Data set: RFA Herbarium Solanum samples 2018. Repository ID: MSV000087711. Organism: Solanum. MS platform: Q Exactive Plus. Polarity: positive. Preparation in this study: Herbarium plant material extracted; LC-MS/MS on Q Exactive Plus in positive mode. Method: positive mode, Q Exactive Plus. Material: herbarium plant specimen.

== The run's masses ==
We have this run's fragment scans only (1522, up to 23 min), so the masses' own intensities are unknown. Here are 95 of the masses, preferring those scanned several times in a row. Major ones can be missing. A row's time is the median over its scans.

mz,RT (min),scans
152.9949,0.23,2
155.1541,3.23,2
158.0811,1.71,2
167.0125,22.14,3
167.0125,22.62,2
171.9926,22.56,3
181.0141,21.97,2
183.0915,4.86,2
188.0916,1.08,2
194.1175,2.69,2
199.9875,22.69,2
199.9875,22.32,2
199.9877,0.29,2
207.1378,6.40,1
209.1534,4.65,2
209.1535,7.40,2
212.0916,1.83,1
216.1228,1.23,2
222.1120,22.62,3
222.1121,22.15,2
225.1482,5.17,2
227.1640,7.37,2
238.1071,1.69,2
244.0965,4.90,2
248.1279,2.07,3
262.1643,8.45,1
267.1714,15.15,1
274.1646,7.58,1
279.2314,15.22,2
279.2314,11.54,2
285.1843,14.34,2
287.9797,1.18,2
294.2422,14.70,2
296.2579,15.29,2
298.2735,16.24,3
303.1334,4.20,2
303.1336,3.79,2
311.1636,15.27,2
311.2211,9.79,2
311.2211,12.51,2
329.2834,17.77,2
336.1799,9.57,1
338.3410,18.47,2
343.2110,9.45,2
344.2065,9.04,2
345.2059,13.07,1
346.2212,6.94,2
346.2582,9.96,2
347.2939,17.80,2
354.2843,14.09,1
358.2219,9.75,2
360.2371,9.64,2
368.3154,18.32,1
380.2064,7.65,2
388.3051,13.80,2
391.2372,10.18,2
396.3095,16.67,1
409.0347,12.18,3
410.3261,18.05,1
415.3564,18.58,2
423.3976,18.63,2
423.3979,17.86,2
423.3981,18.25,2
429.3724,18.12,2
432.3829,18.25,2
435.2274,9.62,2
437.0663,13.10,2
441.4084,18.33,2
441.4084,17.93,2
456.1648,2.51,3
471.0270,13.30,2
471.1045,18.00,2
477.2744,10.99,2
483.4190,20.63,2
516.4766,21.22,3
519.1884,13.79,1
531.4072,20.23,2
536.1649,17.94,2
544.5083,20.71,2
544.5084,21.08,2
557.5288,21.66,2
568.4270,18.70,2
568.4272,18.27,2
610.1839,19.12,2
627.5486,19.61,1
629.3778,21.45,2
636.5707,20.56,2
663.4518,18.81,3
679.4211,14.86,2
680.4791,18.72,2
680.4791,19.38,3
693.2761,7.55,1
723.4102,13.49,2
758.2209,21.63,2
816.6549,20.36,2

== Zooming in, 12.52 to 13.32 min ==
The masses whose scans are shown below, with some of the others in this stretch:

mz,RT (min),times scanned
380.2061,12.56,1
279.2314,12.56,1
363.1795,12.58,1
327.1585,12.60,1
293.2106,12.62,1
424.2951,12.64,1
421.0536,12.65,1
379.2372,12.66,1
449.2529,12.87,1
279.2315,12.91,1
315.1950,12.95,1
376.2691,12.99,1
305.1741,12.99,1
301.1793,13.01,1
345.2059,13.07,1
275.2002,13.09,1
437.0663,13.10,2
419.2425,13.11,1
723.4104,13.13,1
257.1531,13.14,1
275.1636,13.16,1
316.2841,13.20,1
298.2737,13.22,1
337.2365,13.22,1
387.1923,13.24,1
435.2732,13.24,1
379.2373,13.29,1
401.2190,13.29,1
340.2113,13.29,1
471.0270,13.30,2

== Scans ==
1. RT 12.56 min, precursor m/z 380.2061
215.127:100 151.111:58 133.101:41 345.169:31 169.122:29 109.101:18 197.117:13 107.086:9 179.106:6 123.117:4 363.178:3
Ion C20H30NO6+, likely [M+NH4]+ of C20H26O6; structure open.
Peak assignments:
107.086 C8H11+
109.101 C8H13+
133.101 C10H13+
151.111 C10H15O+
169.122 C10H17O2+
179.106 C11H15O2+
197.117 C11H17O3+
215.127 C11H19O4+
345.169 C20H25O5+ (H2O + NH3 lost)

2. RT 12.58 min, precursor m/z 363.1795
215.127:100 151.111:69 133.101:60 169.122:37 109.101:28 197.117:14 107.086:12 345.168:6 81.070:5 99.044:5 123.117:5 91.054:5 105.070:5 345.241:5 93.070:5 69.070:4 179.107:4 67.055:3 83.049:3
Comes out with scan 1, and together they fit one molecule, C20H26O6, as [M+NH4]+ there and [M+H]+ here. So this ion is probably C20H27O6+.
Peak assignments:
81.070 C6H9+
91.054 C7H7+
93.070 C7H9+
99.044 C5H7O2+
105.070 C8H9+
107.086 C8H11+
109.101 C8H13+
123.117 C9H15+
133.101 C10H13+
151.111 C10H15O+
169.122 C10H17O2+
197.117 C11H17O3+
215.127 C11H19O4+
345.168 C20H25O5+ (H2O lost)

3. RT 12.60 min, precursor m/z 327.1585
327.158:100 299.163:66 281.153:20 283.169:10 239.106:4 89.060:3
Composition C20H23O4+; not identified further.
Chance of each structure for C20H22O4 [M+H]+:
0.07 triptonolide, CC(C)c1ccc2c(c1O)C(=O)CC1C3=C(CCC21C)C(=O)OC3
0.05 CC(C)c1cc2c(cc1O)C1(C)CCCC3(C)C(=O)OC(=C31)C2=O
0.04 CC(C)C1=CC2=CC3OC(=O)C4(C)CCC=C(C2=C(O)C1=O)C34C
0.84 not listed
Peak assignments:
239.106 C16H15O2+ (C4H8O2 lost)
281.153 C19H21O2+ (CH2O2 lost)
283.169 C19H23O2+ (CO2 lost)
299.163 C19H23O3+ (CO lost)
327.158 C20H23O4+ (precursor)

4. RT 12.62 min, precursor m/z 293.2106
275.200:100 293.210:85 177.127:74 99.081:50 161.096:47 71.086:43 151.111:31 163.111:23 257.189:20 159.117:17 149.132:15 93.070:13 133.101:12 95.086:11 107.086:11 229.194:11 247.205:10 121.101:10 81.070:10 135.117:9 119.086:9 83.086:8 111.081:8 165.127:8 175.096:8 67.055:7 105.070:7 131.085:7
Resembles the [M+H]+ spectrum of FA 18:2;O (m/z 297.2424); the precursor differs by -H4. So [M+H]+ of C18H28O3. The scaffold is a hypothesis.
Peak assignments:
67.055 C5H7+
71.086 C5H11+
81.070 C6H9+
83.086 C6H11+
93.070 C7H9+
95.086 C7H11+
99.081 C6H11O+
105.070 C8H9+
107.086 C8H11+
111.081 C7H11O+
119.086 C9H11+
121.101 C9H13+
131.085 C10H11+
133.101 C10H13+
135.117 C10H15+
149.132 C11H17+
159.117 C12H15+
161.096 C11H13O+
163.111 C11H15O+
165.127 C11H17O+
177.127 C12H17O+
229.194 C17H25+ (CH2O2 + H2O lost)
257.189 C18H25O+ (2 H2O lost)
275.200 C18H27O2+ (H2O lost)
293.210 C18H29O3+ (precursor)

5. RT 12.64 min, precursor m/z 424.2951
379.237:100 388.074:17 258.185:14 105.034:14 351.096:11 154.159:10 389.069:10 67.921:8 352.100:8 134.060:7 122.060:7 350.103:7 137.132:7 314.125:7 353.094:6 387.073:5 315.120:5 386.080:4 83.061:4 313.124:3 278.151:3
Ion C26H38N3O2+, likely [M+H]+ of C26H37N3O2; structure open.
Peak assignments:
105.034 C7H5O+
122.060 C7H8NO+
134.060 C8H8NO+
137.132 C10H17+
154.159 C10H20N+
258.185 C17H24NO+
379.237 C24H31N2O2+ (C2H7N lost)

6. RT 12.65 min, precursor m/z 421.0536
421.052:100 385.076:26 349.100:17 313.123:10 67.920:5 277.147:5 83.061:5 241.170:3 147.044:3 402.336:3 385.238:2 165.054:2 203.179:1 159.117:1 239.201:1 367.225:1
Neutral losses: HCl to 385.076. Fragments with one fitting formula: 159.117 C12H15+. No confident formula. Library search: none.

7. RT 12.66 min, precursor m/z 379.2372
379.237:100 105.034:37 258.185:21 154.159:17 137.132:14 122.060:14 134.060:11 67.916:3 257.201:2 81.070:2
Composition C24H31N2O2+; not identified further. Likely class: Benzene and substituted derivatives.
Peak assignments:
81.070 C6H9+
105.034 C7H5O+
122.060 C7H8NO+
134.060 C8H8NO+
137.132 C10H17+
154.159 C10H20N+
257.201 C17H25N2+
258.185 C17H24NO+
379.237 C24H31N2O2+ (precursor)

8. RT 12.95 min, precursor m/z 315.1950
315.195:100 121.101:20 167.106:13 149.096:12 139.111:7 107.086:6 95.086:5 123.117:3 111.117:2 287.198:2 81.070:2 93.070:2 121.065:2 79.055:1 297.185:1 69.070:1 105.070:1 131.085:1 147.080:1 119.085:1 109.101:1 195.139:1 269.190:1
Composition C20H27O3+; not identified further.
Peak assignments:
69.070 C5H9+
79.055 C6H7+
81.070 C6H9+
93.070 C7H9+
95.086 C7H11+
105.070 C8H9+
107.086 C8H11+
111.117 C8H15+
119.085 C9H11+
121.065 C8H9O+
121.101 C9H13+
123.117 C9H15+
131.085 C10H11+
139.111 C9H15O+
147.080 C10H11O+
149.096 C10H13O+
167.106 C10H15O2+
297.185 C20H25O2+ (H2O lost)
315.195 C20H27O3+ (precursor)

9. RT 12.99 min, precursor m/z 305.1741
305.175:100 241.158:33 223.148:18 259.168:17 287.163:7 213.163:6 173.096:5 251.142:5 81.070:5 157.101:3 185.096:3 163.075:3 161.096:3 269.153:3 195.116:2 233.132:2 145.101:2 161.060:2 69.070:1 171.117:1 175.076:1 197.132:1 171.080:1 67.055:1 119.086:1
Ion C18H25O4+, likely [M+H]+ of C18H24O4; structure open.
Peak assignments:
69.070 C5H9+
81.070 C6H9+
145.101 C11H13+
157.101 C12H13+
161.060 C10H9O2+
161.096 C11H13O+
163.075 C10H11O2+
171.117 C13H15+
173.096 C12H13O+
185.096 C13H13O+
195.116 C15H15+
213.163 C16H21+ (C2H4O4 lost)
223.148 C17H19+
233.132 C18H17+
241.158 C17H21O+ (CH2O2 + H2O lost)
251.142 C18H19O+ (3 H2O lost)
259.168 C17H23O2+ (CH2O2 lost)
269.153 C18H21O2+ (2 H2O lost)
287.163 C18H23O3+ (H2O lost)
305.175 C18H25O4+ (precursor)

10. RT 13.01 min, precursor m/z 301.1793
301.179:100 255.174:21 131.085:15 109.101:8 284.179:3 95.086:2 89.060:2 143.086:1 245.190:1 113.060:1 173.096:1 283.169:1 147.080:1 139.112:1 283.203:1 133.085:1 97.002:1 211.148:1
Composition C19H25O3+; not identified further. Likely class: Prenol lipids.
Peak assignments:
95.086 C7H11+
109.101 C8H13+
113.060 C6H9O2+
131.085 C10H11+
143.086 C11H11+
147.080 C10H11O+
173.096 C12H13O+
245.190 C17H25O+ (C2O2 lost)
255.174 C18H23O+ (CH2O2 lost)
283.169 C19H23O2+ (H2O lost)
301.179 C19H25O3+ (precursor)

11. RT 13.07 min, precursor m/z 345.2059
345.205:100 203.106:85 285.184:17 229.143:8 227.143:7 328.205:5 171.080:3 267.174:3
Composition C21H29O4+; not identified further. Likely class: Prenol lipids.
Peak assignments:
203.106 C13H15O2+
227.143 C16H19O+
229.143 C12H21O4+
285.184 C19H25O2+ (C2H4O2 lost)
345.205 C21H29O4+ (precursor)

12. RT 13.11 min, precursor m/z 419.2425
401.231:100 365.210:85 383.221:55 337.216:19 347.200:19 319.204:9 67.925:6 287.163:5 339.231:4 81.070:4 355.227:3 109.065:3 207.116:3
Composition C24H35O6+; not identified further.
Peak assignments:
319.204 C23H27O+
337.216 C23H29O2+
347.200 C24H27O2+
365.210 C24H29O3+ (3 H2O lost)
383.221 C24H31O4+ (2 H2O lost)
401.231 C24H33O5+ (H2O lost)

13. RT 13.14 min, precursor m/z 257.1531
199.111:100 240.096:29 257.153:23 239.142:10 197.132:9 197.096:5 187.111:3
Composition C17H21O2+; not identified further.
Peak assignments:
197.096 C14H13O+ (C3H8O lost)
197.132 C15H17+ (C2H4O2 lost)
199.111 C14H15O+ (C3H6O lost)
239.142 C17H19O+ (H2O lost)
257.153 C17H21O2+ (precursor)

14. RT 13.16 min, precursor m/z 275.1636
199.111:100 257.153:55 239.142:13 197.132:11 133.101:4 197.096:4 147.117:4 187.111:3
Composition C17H23O3+; not identified further.
Peak assignments:
133.101 C10H13+
147.117 C11H15+
197.096 C14H13O+
197.132 C15H17+ (C2H6O3 lost)
199.111 C14H15O+ (C3H8O2 lost)
239.142 C17H19O+ (2 H2O lost)
257.153 C17H21O2+ (H2O lost)

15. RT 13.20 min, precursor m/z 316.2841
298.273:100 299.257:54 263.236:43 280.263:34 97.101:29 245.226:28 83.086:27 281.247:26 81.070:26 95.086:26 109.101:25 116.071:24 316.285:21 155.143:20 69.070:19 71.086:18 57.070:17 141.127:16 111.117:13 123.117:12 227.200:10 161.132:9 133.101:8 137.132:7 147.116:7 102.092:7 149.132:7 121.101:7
Composition C18H38NO3+; not identified further.
Peak assignments:
57.070 C4H9+
69.070 C5H9+
71.086 C5H11+
81.070 C6H9+
83.086 C6H11+
95.086 C7H11+
97.101 C7H13+
109.101 C8H13+
111.117 C8H15+
121.101 C9H13+
123.117 C9H15+
133.101 C10H13+
137.132 C10H17+
141.127 C9H17O+
147.116 C11H15+
149.132 C11H17+
155.143 C10H19O+
161.132 C12H17+
227.200 C14H27O2+ (C4H11NO lost)
245.226 C18H29+
263.236 C18H31O+ (2 H2O + NH3 lost)
280.263 C18H34NO+ (2 H2O lost)
281.247 C18H33O2+ (H2O + NH3 lost)
298.273 C18H36NO2+ (H2O lost)
299.257 C18H35O3+ (NH3 lost)
316.285 C18H38NO3+ (precursor)

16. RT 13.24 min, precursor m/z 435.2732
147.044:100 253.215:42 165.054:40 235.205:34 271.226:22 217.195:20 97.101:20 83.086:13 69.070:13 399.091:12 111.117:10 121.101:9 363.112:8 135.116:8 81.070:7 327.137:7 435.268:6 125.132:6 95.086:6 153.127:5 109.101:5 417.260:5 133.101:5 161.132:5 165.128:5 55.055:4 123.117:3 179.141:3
Composition C25H39O6+; not identified further.
Peak assignments:
69.070 C5H9+
81.070 C6H9+
83.086 C6H11+
95.086 C7H11+
97.101 C7H13+
109.101 C8H13+
111.117 C8H15+
121.101 C9H13+
125.132 C9H17+
133.101 C10H13+
135.116 C10H15+
147.044 C9H7O2+
153.127 C10H17O+
161.132 C12H17+
165.054 C9H9O3+
165.128 C11H17O+
217.195 C16H25+
235.205 C16H27O+
253.215 C16H29O2+
271.226 C16H31O3+

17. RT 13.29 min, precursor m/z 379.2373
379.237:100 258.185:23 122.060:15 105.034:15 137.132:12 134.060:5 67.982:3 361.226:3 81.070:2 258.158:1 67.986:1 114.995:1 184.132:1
Ion C24H31N2O2+, likely [M+H]+ of C24H30N2O2; structure open. Likely class: Benzene and substituted derivatives.
Chance of each structure for C24H30N2O2 [M+H]+:
0.36 N-[(5-benzamido-1,3,3-trimethylcyclohexyl)methyl]benzamide, CC1(C)CC(NC(=O)c2ccccc2)CC(C)(CNC(=O)c2ccccc2)C1
0.04 N-[4-(2-benzamidopropan-2-yl)-1-methylcyclohexyl]benzamide, CC1(NC(=O)c2ccccc2)CCC(C(C)(C)NC(=O)c2ccccc2)CC1
0.60 not listed
Peak assignments:
81.070 C6H9+
105.034 C7H5O+
122.060 C7H8NO+
134.060 C8H8NO+
137.132 C10H17+
258.185 C17H24NO+
361.226 C24H29N2O+ (H2O lost)
379.237 C24H31N2O2+ (precursor)

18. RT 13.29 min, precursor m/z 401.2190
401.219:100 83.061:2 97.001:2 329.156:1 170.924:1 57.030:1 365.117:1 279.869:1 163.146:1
Comes out with scan 17, and together they fit one molecule, C24H30N2O2, as [M+H]+ there and [M+Na]+ here. That would make the ion C24H30N2NaO2+.

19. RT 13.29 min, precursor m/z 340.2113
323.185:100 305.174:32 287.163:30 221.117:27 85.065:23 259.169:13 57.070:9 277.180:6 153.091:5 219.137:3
Ion C18H30NO5+, likely [M+NH4]+ of C18H26O5; structure open.
Peak assignments:
57.070 C4H9+
85.065 C5H9O+
153.091 C9H13O2+
221.117 C13H17O3+
259.169 C17H23O2+
277.180 C17H25O3+ (CH5NO2 lost)
287.163 C18H23O3+ (2 H2O + NH3 lost)
305.174 C18H25O4+ (H2O + NH3 lost)
323.185 C18H27O5+ (NH3 lost)

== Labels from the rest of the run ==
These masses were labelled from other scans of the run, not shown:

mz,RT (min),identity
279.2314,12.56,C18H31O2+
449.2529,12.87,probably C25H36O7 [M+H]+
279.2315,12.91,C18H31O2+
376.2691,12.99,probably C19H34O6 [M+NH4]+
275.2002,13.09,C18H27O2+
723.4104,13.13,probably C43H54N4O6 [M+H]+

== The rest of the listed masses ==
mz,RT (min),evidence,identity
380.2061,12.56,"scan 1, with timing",probably [M+NH4]+ of the molecule that gives 363.1795 (C20H26O6)
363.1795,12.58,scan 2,probably C20H26O6 [M+H]+
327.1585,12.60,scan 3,C20H23O4+
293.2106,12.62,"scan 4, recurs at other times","probably C18H28O3 [M+H]+ (perhaps background, or a peak's tail)"
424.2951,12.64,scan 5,probably C26H37N3O2 [M+H]+
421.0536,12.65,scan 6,no label
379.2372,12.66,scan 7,C24H31N2O2+
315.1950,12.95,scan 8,C20H27O3+
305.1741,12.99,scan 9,probably C18H24O4 [M+H]+
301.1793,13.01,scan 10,C19H25O3+
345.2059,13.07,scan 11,C21H29O4+
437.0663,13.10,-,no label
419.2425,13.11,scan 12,C24H35O6+
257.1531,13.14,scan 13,C17H21O2+
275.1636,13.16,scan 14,C17H23O3+
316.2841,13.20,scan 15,C18H38NO3+
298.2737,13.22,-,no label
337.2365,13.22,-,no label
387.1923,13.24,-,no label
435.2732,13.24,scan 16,C25H39O6+
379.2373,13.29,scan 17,probably C24H30N2O2 [M+H]+
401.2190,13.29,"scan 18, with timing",probably [M+Na]+ of the molecule that gives 379.2373 (C24H30N2O2)
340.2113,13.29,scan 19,probably C18H26O5 [M+NH4]+
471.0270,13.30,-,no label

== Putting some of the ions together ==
- At 12.58 min, 2 masses probably come from one molecule, C20H26O6: 363.1795 [M+H]+ and 380.2061 [M+NH4]+.
- At 13.29 min, 2 masses probably come from one molecule, C24H30N2O2: 379.2373 [M+H]+ and 401.2190 [M+Na]+.